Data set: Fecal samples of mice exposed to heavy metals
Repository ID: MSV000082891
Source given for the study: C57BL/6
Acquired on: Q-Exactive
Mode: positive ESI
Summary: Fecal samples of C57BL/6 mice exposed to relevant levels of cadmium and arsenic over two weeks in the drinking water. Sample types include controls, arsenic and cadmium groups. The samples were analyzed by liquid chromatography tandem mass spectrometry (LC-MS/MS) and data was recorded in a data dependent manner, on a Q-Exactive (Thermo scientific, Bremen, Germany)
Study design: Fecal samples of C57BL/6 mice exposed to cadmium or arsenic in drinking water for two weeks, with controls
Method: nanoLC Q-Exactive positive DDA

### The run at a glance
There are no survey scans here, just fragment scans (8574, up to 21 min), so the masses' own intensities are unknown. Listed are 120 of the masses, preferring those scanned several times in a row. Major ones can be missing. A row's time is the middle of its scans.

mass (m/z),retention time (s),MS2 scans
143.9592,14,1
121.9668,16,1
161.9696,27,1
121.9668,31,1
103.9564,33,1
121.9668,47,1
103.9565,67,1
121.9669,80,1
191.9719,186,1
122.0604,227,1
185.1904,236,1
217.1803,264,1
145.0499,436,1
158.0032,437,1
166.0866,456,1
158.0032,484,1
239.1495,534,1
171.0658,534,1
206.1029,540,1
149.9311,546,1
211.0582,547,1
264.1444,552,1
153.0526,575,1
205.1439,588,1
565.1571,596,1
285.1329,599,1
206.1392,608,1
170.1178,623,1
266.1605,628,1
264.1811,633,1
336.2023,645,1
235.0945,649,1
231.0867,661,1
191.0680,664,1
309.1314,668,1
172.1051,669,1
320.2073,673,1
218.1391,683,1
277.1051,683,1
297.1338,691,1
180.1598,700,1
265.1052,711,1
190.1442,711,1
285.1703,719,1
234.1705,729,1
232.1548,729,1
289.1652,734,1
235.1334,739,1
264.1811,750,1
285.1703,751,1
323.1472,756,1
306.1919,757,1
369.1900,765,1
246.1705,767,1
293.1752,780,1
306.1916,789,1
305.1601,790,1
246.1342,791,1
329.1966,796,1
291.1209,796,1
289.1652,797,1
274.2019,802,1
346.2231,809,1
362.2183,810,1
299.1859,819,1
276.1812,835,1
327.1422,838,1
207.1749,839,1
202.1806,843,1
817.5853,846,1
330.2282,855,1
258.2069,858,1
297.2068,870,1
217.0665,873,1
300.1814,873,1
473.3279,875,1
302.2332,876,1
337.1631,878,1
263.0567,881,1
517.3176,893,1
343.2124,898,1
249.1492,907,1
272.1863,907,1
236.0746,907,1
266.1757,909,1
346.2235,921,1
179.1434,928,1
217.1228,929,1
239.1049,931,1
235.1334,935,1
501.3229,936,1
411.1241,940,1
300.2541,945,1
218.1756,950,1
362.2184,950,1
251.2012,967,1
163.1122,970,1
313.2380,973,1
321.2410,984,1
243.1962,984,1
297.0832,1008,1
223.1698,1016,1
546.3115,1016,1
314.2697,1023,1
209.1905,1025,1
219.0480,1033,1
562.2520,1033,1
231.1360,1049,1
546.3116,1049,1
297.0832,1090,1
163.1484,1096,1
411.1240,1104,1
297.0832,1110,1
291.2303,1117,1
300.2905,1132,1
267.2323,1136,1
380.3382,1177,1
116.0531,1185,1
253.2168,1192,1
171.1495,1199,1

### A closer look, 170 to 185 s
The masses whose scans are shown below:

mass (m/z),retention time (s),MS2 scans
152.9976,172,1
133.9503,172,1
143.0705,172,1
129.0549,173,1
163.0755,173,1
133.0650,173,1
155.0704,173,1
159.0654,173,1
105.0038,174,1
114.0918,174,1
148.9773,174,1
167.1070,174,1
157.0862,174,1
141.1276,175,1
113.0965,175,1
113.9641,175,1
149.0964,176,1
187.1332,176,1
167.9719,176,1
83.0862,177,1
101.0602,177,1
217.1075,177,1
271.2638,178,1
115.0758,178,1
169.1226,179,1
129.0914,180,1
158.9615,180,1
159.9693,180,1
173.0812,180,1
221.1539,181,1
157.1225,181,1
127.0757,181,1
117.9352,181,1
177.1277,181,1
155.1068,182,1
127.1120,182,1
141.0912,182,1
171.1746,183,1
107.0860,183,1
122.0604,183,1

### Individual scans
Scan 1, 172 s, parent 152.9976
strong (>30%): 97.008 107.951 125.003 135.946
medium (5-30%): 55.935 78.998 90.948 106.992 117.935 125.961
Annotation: Probably not a sample metabolite as such: iron adduct ion, FeC4H10ONa+. Estimated probability 0.97.

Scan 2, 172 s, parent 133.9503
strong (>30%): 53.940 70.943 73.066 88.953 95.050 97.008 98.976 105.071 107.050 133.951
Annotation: No confident match or formula.

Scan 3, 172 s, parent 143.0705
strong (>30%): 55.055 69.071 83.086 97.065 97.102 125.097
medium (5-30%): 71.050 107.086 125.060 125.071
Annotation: Ion C7H11O3+, likely [M+H]+ of C7H10O3; structure open. Estimated probability 0.76.
Peaks:
  55.055: C4H7+ (C3H4O3 lost)
  69.071: C5H9+ (C2H2O3 lost)
  71.050: C4H7O+ (C3H4O2 lost)
  97.065: C6H9O+ (CH2O2 lost)
  125.060: C7H9O2+ (H2O lost)

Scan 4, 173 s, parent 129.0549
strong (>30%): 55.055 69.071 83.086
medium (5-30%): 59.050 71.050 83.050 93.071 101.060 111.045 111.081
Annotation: Ion C6H9O3+, likely [M+H]+ of C6H8O3; structure open. Estimated probability 0.82.
Peaks:
  55.055: C4H7+ (C2H2O3 lost)
  59.050: C3H7O+ (C3H2O2 lost)
  71.050: C4H7O+ (C2H2O2 lost)
  83.050: C5H7O+ (CH2O2 lost)
  101.060: C5H9O2+ (CO lost)
  111.045: C6H7O2+ (H2O lost)

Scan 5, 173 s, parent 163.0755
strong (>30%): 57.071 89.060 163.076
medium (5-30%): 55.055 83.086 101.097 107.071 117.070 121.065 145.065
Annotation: Composition C10H11O2+; not identified further.

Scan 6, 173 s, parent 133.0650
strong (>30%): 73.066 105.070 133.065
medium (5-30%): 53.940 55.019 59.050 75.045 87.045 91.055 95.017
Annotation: Composition C9H9O+; not identified further.

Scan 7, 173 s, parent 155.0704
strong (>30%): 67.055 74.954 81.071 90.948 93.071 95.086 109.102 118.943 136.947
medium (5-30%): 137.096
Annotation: Composition C8H11O3+; not identified further.

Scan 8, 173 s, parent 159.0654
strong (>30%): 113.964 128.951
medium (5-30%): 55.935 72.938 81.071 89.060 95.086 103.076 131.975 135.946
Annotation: Ion C7H11O4+, likely [M+H]+ of C7H10O4; structure open. Much of the strong signal is not assigned to this ion.

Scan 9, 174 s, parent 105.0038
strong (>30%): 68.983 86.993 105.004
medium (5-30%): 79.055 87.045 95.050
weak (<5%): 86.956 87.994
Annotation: Mass differences fit H2O to 86.993, 2 H2O to 68.983.

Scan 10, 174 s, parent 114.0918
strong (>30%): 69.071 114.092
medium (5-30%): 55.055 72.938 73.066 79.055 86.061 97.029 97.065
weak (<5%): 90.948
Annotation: Composition C6H12NO+; not identified further. Estimated probability 1.00.
Peaks:
  55.055: C4H7+ (C2H5NO lost)
  69.071: C5H9+ (CH3NO lost)
  73.066: C4H9O+ (C2H3N lost)
  79.055: C6H7+ (H2O + NH3 lost)
  86.061: C4H8NO+ (C2H4 lost)
  97.065: C6H9O+ (NH3 lost)
  114.092: C6H12NO+ (precursor)

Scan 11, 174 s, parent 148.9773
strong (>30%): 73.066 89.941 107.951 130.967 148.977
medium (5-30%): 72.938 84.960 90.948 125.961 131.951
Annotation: Probably not a sample metabolite as such: iron adduct ion, FeC2H7NO3+. Estimated probability 0.97.

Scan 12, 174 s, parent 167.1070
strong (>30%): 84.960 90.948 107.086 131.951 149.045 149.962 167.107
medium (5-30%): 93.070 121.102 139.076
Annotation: Ion C10H15O2+, likely [M+H]+ of C10H14O2; structure open. Much of the strong signal is not assigned to this ion.

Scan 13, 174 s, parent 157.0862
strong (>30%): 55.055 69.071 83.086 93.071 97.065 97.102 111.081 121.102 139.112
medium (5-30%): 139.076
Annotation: Composition C8H13O3+; not identified further. Estimated probability 0.99.
Peaks:
  55.055: C4H7+ (C4H6O3 lost)
  69.071: C5H9+ (C3H4O3 lost)
  83.086: C6H11+ (C2H2O3 lost)
  93.071: C7H9+ (CH2O2 + H2O lost)
  97.065: C6H9O+ (C2H4O2 lost)
  111.081: C7H11O+ (CH2O2 lost)
  139.076: C8H11O2+ (H2O lost)

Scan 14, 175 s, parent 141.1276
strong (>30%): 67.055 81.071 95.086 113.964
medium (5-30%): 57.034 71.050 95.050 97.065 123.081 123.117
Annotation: Ion C9H17O+, likely [M+H]+ of C9H16O; structure open. Estimated probability 0.98.
Peaks:
  57.034: C3H5O+ (C6H12 lost)
  67.055: C5H7+ (C4H10O lost)
  71.050: C4H7O+ (C5H10 lost)
  81.071: C6H9+ (C3H8O lost)
  95.086: C7H11+ (C2H6O lost)
  97.065: C6H9O+ (C3H8 lost)
  123.117: C9H15+ (H2O lost)

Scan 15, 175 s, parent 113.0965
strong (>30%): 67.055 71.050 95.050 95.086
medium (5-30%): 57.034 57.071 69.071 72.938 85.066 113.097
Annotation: Ion C7H13O+, likely [M+H]+ of C7H12O; structure open. Estimated probability 0.78.
Peaks:
  57.034: C3H5O+ (C4H8 lost)
  57.071: C4H9+ (C3H4O lost)
  67.055: C5H7+ (C2H6O lost)
  69.071: C5H9+ (C2H4O lost)
  71.050: C4H7O+ (C3H6 lost)
  85.066: C5H9O+ (C2H4 lost)
  95.086: C7H11+ (H2O lost)
  113.097: C7H13O+ (precursor)
Structure candidates for C7H12O [M+H]+, most likely first:
  4-Heptenal, CCC=CCCC=O: 8%
  1-Hepten-3-one, C=CC(=O)CCCC: 4%
  3-ethylpenta-1,4-dien-3-ol, C=CC(O)(C=C)CC: 4%
  1,6-Heptadien-4-ol, C=CCC(O)CC=C: 3%
  not listed: 81%

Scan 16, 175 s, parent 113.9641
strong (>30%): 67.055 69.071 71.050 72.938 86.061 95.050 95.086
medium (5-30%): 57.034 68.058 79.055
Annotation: Unknown.

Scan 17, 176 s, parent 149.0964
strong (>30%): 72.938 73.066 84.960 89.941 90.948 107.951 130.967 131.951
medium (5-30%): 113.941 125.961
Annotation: Tentative composition C10H13O+. This ion alone may not settle the call. Much of the strong signal is not assigned to this ion.

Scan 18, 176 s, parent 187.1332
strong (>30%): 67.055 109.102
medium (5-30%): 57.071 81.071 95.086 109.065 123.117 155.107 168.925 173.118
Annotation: Composition C10H19O3+; not identified further. Estimated probability 1.00.
Peaks:
  57.071: C4H9+ (C6H10O3 lost)
  67.055: C5H7+ (C5H12O3 lost)
  81.071: C6H9+ (C4H10O3 lost)
  95.086: C7H11+ (C3H8O3 lost)
  109.065: C7H9O+
  109.102: C8H13+ (C2H6O3 lost)
  123.117: C9H15+ (CH2O2 + H2O lost)
  155.107: C9H15O2+ (CH4O lost)
  173.118: C9H17O3+ (CH2 lost)

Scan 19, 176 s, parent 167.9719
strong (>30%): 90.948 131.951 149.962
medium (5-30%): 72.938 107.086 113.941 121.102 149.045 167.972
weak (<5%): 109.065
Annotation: Likely inorganic or metal-containing ion. Estimated probability 0.80.

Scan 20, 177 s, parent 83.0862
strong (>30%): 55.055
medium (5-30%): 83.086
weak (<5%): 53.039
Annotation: Tentative composition C6H11+. Possibly formed in the source. Estimated probability 0.86.
Peaks:
  53.039: C4H5+ (C2H6 lost)
  55.055: C4H7+ (C2H4 lost)
  83.086: C6H11+ (precursor)

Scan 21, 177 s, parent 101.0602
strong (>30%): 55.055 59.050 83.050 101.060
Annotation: Composition C5H9O2+; not identified further. Estimated probability 1.00. Class: Lactones. Possibly formed in the source.
Peaks:
  55.055: C4H7+ (CH2O2 lost)
  59.050: C3H7O+ (C2H2O lost)
  83.050: C5H7O+ (H2O lost)
  101.060: C5H9O2+ (precursor)

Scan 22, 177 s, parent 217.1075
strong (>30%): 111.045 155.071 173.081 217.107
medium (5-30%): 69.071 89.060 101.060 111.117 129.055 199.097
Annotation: [M+H]+ of C10H16O5; best candidate, uncertain: Lactone G (AA-DEG), O=C1CCCCC(=O)OCCOCCO1. Estimated probability 0.62.
Peaks:
  69.071: C5H9+ (C5H8O5 lost)
  89.060: C4H9O2+ (C6H8O3 lost)
  101.060: C5H9O2+ (C5H8O3 lost)
  111.045: C6H7O2+ (C4H10O3 lost)
  111.117: C8H15+ (C2H2O5 lost)
  129.055: C6H9O3+ (C4H8O2 lost)
  155.071: C8H11O3+ (C2H6O2 lost)
  173.081: C8H13O4+ (C2H4O lost)
  199.097: C10H15O4+ (H2O lost)
  217.107: C10H17O5+ (precursor)
Structure candidates for C10H16O5 [M+H]+, most likely first:
  Lactone G (AA-DEG), O=C1CCCCC(=O)OCCOCCO1: 62%
  not listed: 38%

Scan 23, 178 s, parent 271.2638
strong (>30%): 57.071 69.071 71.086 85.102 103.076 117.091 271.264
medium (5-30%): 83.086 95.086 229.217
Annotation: Ion C17H35O2+, likely [M+H]+ of C17H34O2; structure open. Estimated probability 0.98. Class: Fatty Acyls.
Peaks:
  57.071: C4H9+
  69.071: C5H9+
  71.086: C5H11+
  83.086: C6H11+ (C11H24O2 lost)
  85.102: C6H13+ (C11H22O2 lost)
  95.086: C7H11+
  103.076: C5H11O2+ (C12H24 lost)
  117.091: C6H13O2+ (C11H22 lost)
  229.217: C14H29O2+ (C3H6 lost)
  271.264: C17H35O2+ (precursor)
Structure candidates for C17H34O2 [M+H]+, most likely first:
  Methyl hexadecanoate, CCCCCCCCCCCCCCCC(=O)OC: 38%
  not listed: 62%

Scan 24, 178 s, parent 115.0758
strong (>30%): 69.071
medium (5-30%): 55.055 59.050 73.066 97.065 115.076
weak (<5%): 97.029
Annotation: Ion C6H11O2+, likely [M+H]+ of C6H10O2; structure open. Estimated probability 0.99. Class: Lactones.
Peaks:
  55.055: C4H7+ (C2H4O2 lost)
  59.050: C3H7O+ (C3H4O lost)
  69.071: C5H9+ (CH2O2 lost)
  73.066: C4H9O+ (C2H2O lost)
  97.065: C6H9O+ (H2O lost)
  115.076: C6H11O2+ (precursor)

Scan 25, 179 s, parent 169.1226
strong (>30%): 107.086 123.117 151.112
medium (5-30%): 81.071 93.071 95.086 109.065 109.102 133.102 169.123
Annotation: Ion C10H17O2+, likely [M+H]+ of C10H16O2; structure open. Estimated probability 0.98.
Peaks:
  81.071: C6H9+ (C4H8O2 lost)
  93.071: C7H9+ (C3H8O2 lost)
  95.086: C7H11+ (C3H6O2 lost)
  107.086: C8H11+ (C2H6O2 lost)
  109.065: C7H9O+ (C3H8O lost)
  109.102: C8H13+ (C2H4O2 lost)
  123.117: C9H15+ (CH2O2 lost)
  133.102: C10H13+ (2 H2O lost)
  151.112: C10H15O+ (H2O lost)
  169.123: C10H17O2+ (precursor)

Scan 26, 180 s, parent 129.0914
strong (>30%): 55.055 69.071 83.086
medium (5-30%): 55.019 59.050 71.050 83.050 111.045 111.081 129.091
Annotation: Ion C7H13O2+, likely [M+H]+ of C7H12O2; structure open. Estimated probability 0.90.
Peaks:
  55.019: C3H3O+ (C4H10O lost)
  55.055: C4H7+ (C3H6O2 lost)
  59.050: C3H7O+ (C4H6O lost)
  69.071: C5H9+ (C2H4O2 lost)
  71.050: C4H7O+ (C3H6O lost)
  83.050: C5H7O+ (C2H6O lost)
  83.086: C6H11+ (CH2O2 lost)
  111.081: C7H11O+ (H2O lost)
  129.091: C7H13O2+ (precursor)

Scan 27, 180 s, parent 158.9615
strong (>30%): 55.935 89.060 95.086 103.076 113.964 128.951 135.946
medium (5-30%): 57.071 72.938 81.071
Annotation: Likely salt cluster ion. Estimated probability 0.80.

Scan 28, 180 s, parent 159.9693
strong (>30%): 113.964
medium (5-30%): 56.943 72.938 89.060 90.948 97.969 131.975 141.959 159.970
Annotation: Likely inorganic or metal-containing ion. Estimated probability 0.80.

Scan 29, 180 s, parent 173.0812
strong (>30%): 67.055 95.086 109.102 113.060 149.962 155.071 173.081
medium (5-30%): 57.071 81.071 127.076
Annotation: Composition C8H13O4+; not identified further. Possibly formed in the source. Estimated probability 0.99.
Peaks:
  57.071: C4H9+ (C4H4O4 lost)
  67.055: C5H7+ (C3H6O4 lost)
  81.071: C6H9+ (C2H4O4 lost)
  95.086: C7H11+ (CH2O4 lost)
  113.060: C6H9O2+ (C2H4O2 lost)
  127.076: C7H11O2+ (CH2O2 lost)
  155.071: C8H11O3+ (H2O lost)
  173.081: C8H13O4+ (precursor)

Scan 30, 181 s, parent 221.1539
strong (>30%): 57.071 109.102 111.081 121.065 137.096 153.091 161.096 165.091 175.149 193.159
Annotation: Composition C14H21O2+; not identified further. Estimated probability 1.00.
Peaks:
  57.071: C4H9+ (C10H12O2 lost)
  109.102: C8H13+ (C6H8O2 lost)
  111.081: C7H11O+ (C7H10O lost)
  121.065: C8H9O+ (C6H12O lost)
  137.096: C9H13O+ (C5H8O lost)
  153.091: C9H13O2+ (C5H8 lost)
  161.096: C11H13O+ (C3H8O lost)
  165.091: C10H13O2+ (C4H8 lost)
  175.149: C13H19+ (CH2O2 lost)
  193.159: C13H21O+ (CO lost)

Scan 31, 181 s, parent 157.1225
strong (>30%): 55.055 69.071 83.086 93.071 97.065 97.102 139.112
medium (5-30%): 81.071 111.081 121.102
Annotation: Ion C9H17O2+, likely [M+H]+ of C9H16O2; structure open. Estimated probability 0.95. Class: Lactones.
Peaks:
  55.055: C4H7+ (C5H10O2 lost)
  69.071: C5H9+ (C4H8O2 lost)
  81.071: C6H9+ (C3H8O2 lost)
  83.086: C6H11+ (C3H6O2 lost)
  93.071: C7H9+
  97.065: C6H9O+ (C3H8O lost)
  97.102: C7H13+ (C2H4O2 lost)
  111.081: C7H11O+ (C2H6O lost)
  121.102: C9H13+ (2 H2O lost)
  139.112: C9H15O+ (H2O lost)
Structure candidates for C9H16O2 [M+H]+, most likely first:
  Hept-trans-2-en-1-yl acetate, CCCCC=CCOC(C)=O: 5%
  hex-2-en-1-yl propanoate, CCCC=CCOC(=O)CC: 5%
  Delta-nonalactone, CCCCC1CCCC(=O)O1: 4%
  Allyl hexanoate, C=CCOC(=O)CCCCC: 3%
  not listed: 83%

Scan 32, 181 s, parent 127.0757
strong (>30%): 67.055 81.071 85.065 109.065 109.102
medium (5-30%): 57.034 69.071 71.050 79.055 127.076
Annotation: Composition C7H11O2+; not identified further. Estimated probability 1.00.
Peaks:
  57.034: C3H5O+ (C4H6O lost)
  67.055: C5H7+ (C2H4O2 lost)
  69.071: C5H9+ (C2H2O2 lost)
  71.050: C4H7O+ (C3H4O lost)
  79.055: C6H7+ (CH4O2 lost)
  81.071: C6H9+ (CH2O2 lost)
  85.065: C5H9O+ (C2H2O lost)
  109.065: C7H9O+ (H2O lost)
  127.076: C7H11O2+ (precursor)

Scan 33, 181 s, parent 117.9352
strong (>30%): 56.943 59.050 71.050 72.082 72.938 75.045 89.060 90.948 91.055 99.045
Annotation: Unassigned.

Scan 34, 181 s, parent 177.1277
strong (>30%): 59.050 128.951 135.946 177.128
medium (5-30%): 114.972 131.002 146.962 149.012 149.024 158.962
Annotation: Tentative composition C12H17O+. The call may need more than this one scan. Much of the strong signal is not assigned to this ion.

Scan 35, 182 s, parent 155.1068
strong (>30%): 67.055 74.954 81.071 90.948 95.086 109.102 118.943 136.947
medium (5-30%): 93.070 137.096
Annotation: Ion C9H15O2+, likely [M+H]+ of C9H14O2; structure open. Estimated probability 0.87.
Peaks:
  67.055: C5H7+ (C4H8O2 lost)
  81.071: C6H9+ (C3H6O2 lost)
  93.070: C7H9+ (C2H6O2 lost)
  95.086: C7H11+ (C2H4O2 lost)
  109.102: C8H13+ (CH2O2 lost)
  137.096: C9H13O+ (H2O lost)

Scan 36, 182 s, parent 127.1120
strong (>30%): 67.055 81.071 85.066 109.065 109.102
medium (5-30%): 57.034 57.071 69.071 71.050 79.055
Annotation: Ion C8H15O+, likely [M+H]+ of C8H14O; structure open. Estimated probability 0.88.
Peaks:
  57.034: C3H5O+ (C5H10 lost)
  57.071: C4H9+ (C4H6O lost)
  67.055: C5H7+ (C3H8O lost)
  69.071: C5H9+ (C3H6O lost)
  71.050: C4H7O+ (C4H8 lost)
  79.055: C6H7+
  81.071: C6H9+ (C2H6O lost)
  85.066: C5H9O+ (C3H6 lost)
  109.102: C8H13+ (H2O lost)

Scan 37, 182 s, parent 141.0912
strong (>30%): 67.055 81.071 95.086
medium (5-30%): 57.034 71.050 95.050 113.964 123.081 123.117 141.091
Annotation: Ion C8H13O2+, likely [M+H]+ of C8H12O2; structure open. Estimated probability 0.81.
Peaks:
  57.034: C3H5O+ (C5H8O lost)
  67.055: C5H7+ (C3H6O2 lost)
  71.050: C4H7O+ (C4H6O lost)
  81.071: C6H9+ (C2H4O2 lost)
  95.050: C6H7O+ (C2H6O lost)
  95.086: C7H11+ (CH2O2 lost)
  123.081: C8H11O+ (H2O lost)
  141.091: C8H13O2+ (precursor)

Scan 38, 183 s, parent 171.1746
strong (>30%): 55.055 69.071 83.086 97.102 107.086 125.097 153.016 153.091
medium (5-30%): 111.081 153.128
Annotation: Ion C11H23O+, likely [M+H]+ of C11H22O; structure open.

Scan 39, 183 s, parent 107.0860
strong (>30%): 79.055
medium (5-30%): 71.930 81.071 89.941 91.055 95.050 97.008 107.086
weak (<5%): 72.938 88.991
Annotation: Composition C8H11+; not identified further. Possibly formed in the source. Estimated probability 0.98.
Peaks:
  79.055: C6H7+ (C2H4 lost)
  81.071: C6H9+ (C2H2 lost)
  91.055: C7H7+ (CH4 lost)
  107.086: C8H11+ (precursor)

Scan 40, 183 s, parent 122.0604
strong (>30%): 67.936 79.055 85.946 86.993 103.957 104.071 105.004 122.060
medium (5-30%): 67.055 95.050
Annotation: Ion C7H8NO+, likely [M+H]+ of C7H7NO; structure open. Much of the strong signal is not assigned to this ion.

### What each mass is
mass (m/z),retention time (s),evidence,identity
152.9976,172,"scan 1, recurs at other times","probably an iron adduct ion (perhaps background, or a peak's tail)"
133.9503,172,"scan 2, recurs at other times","no label (perhaps background, or a peak's tail)"
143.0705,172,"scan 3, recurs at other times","probably C7H10O3 [M+H]+ (perhaps background, or a peak's tail)"
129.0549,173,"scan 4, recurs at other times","probably C6H8O3 [M+H]+ (perhaps background, or a peak's tail)"
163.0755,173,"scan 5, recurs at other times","probably C10H11O2+ (perhaps background, or a peak's tail)"
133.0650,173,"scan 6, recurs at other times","probably C9H9O+ (perhaps background, or a peak's tail)"
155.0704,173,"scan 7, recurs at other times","probably C8H11O3+ (perhaps background, or a peak's tail)"
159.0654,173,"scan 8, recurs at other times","probably C7H10O4 [M+H]+ (the spectrum may be mixed) (perhaps background, or a peak's tail)"
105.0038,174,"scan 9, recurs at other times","no label (perhaps background, or a peak's tail)"
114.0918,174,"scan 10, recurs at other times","C6H12NO+ (perhaps background, or a peak's tail)"
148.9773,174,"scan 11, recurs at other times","probably an iron adduct ion (perhaps background, or a peak's tail)"
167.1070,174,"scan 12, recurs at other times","probably C10H14O2 [M+H]+ (the spectrum may be mixed) (perhaps background, or a peak's tail)"
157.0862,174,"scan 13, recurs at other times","C8H13O3+ (perhaps background, or a peak's tail)"
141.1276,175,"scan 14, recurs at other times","probably C9H16O [M+H]+ (perhaps background, or a peak's tail)"
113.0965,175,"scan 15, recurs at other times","probably C7H12O [M+H]+ (perhaps background, or a peak's tail)"
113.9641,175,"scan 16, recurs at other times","no label (perhaps background, or a peak's tail)"
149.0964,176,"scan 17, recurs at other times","tentatively C10H13O+ (the spectrum may be mixed) (perhaps background, or a peak's tail)"
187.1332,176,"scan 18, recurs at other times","C10H19O3+ (perhaps background, or a peak's tail)"
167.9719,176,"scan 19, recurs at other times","probably an inorganic or metal-containing ion (perhaps background, or a peak's tail)"
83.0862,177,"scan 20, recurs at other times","tentatively C6H11+ (perhaps background, or a peak's tail)"
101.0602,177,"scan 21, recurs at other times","C5H9O2+ (perhaps background, or a peak's tail)"
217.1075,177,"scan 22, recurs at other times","tentatively Lactone G (AA-DEG), C10H16O5 [M+H]+, usually a lab contaminant (perhaps background, or a peak's tail)"
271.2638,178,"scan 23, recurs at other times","probably C17H34O2 [M+H]+ (perhaps background, or a peak's tail)"
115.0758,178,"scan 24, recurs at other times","probably C6H10O2 [M+H]+ (perhaps background, or a peak's tail)"
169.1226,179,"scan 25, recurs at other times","probably C10H16O2 [M+H]+ (perhaps background, or a peak's tail)"
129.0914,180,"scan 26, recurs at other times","probably C7H12O2 [M+H]+ (perhaps background, or a peak's tail)"
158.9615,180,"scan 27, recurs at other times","probably a salt cluster ion (perhaps background, or a peak's tail)"
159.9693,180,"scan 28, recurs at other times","probably an inorganic or metal-containing ion (perhaps background, or a peak's tail)"
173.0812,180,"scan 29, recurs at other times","C8H13O4+ (perhaps background, or a peak's tail)"
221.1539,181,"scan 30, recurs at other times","C14H21O2+ (perhaps background, or a peak's tail)"
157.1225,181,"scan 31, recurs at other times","probably C9H16O2 [M+H]+ (perhaps background, or a peak's tail)"
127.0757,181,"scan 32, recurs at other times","C7H11O2+ (perhaps background, or a peak's tail)"
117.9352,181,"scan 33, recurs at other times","no label (perhaps background, or a peak's tail)"
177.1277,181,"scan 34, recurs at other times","tentatively C12H17O+ (the spectrum may be mixed) (perhaps background, or a peak's tail)"
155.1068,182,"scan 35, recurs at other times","probably C9H14O2 [M+H]+ (perhaps background, or a peak's tail)"
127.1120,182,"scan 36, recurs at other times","probably C8H14O [M+H]+ (perhaps background, or a peak's tail)"
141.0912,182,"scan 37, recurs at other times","probably C8H12O2 [M+H]+ (perhaps background, or a peak's tail)"
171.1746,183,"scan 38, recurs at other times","probably C11H22O [M+H]+ (perhaps background, or a peak's tail)"
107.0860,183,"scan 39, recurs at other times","probably C8H11+ (perhaps background, or a peak's tail)"
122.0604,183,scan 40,probably C7H7NO [M+H]+ (the spectrum may be mixed)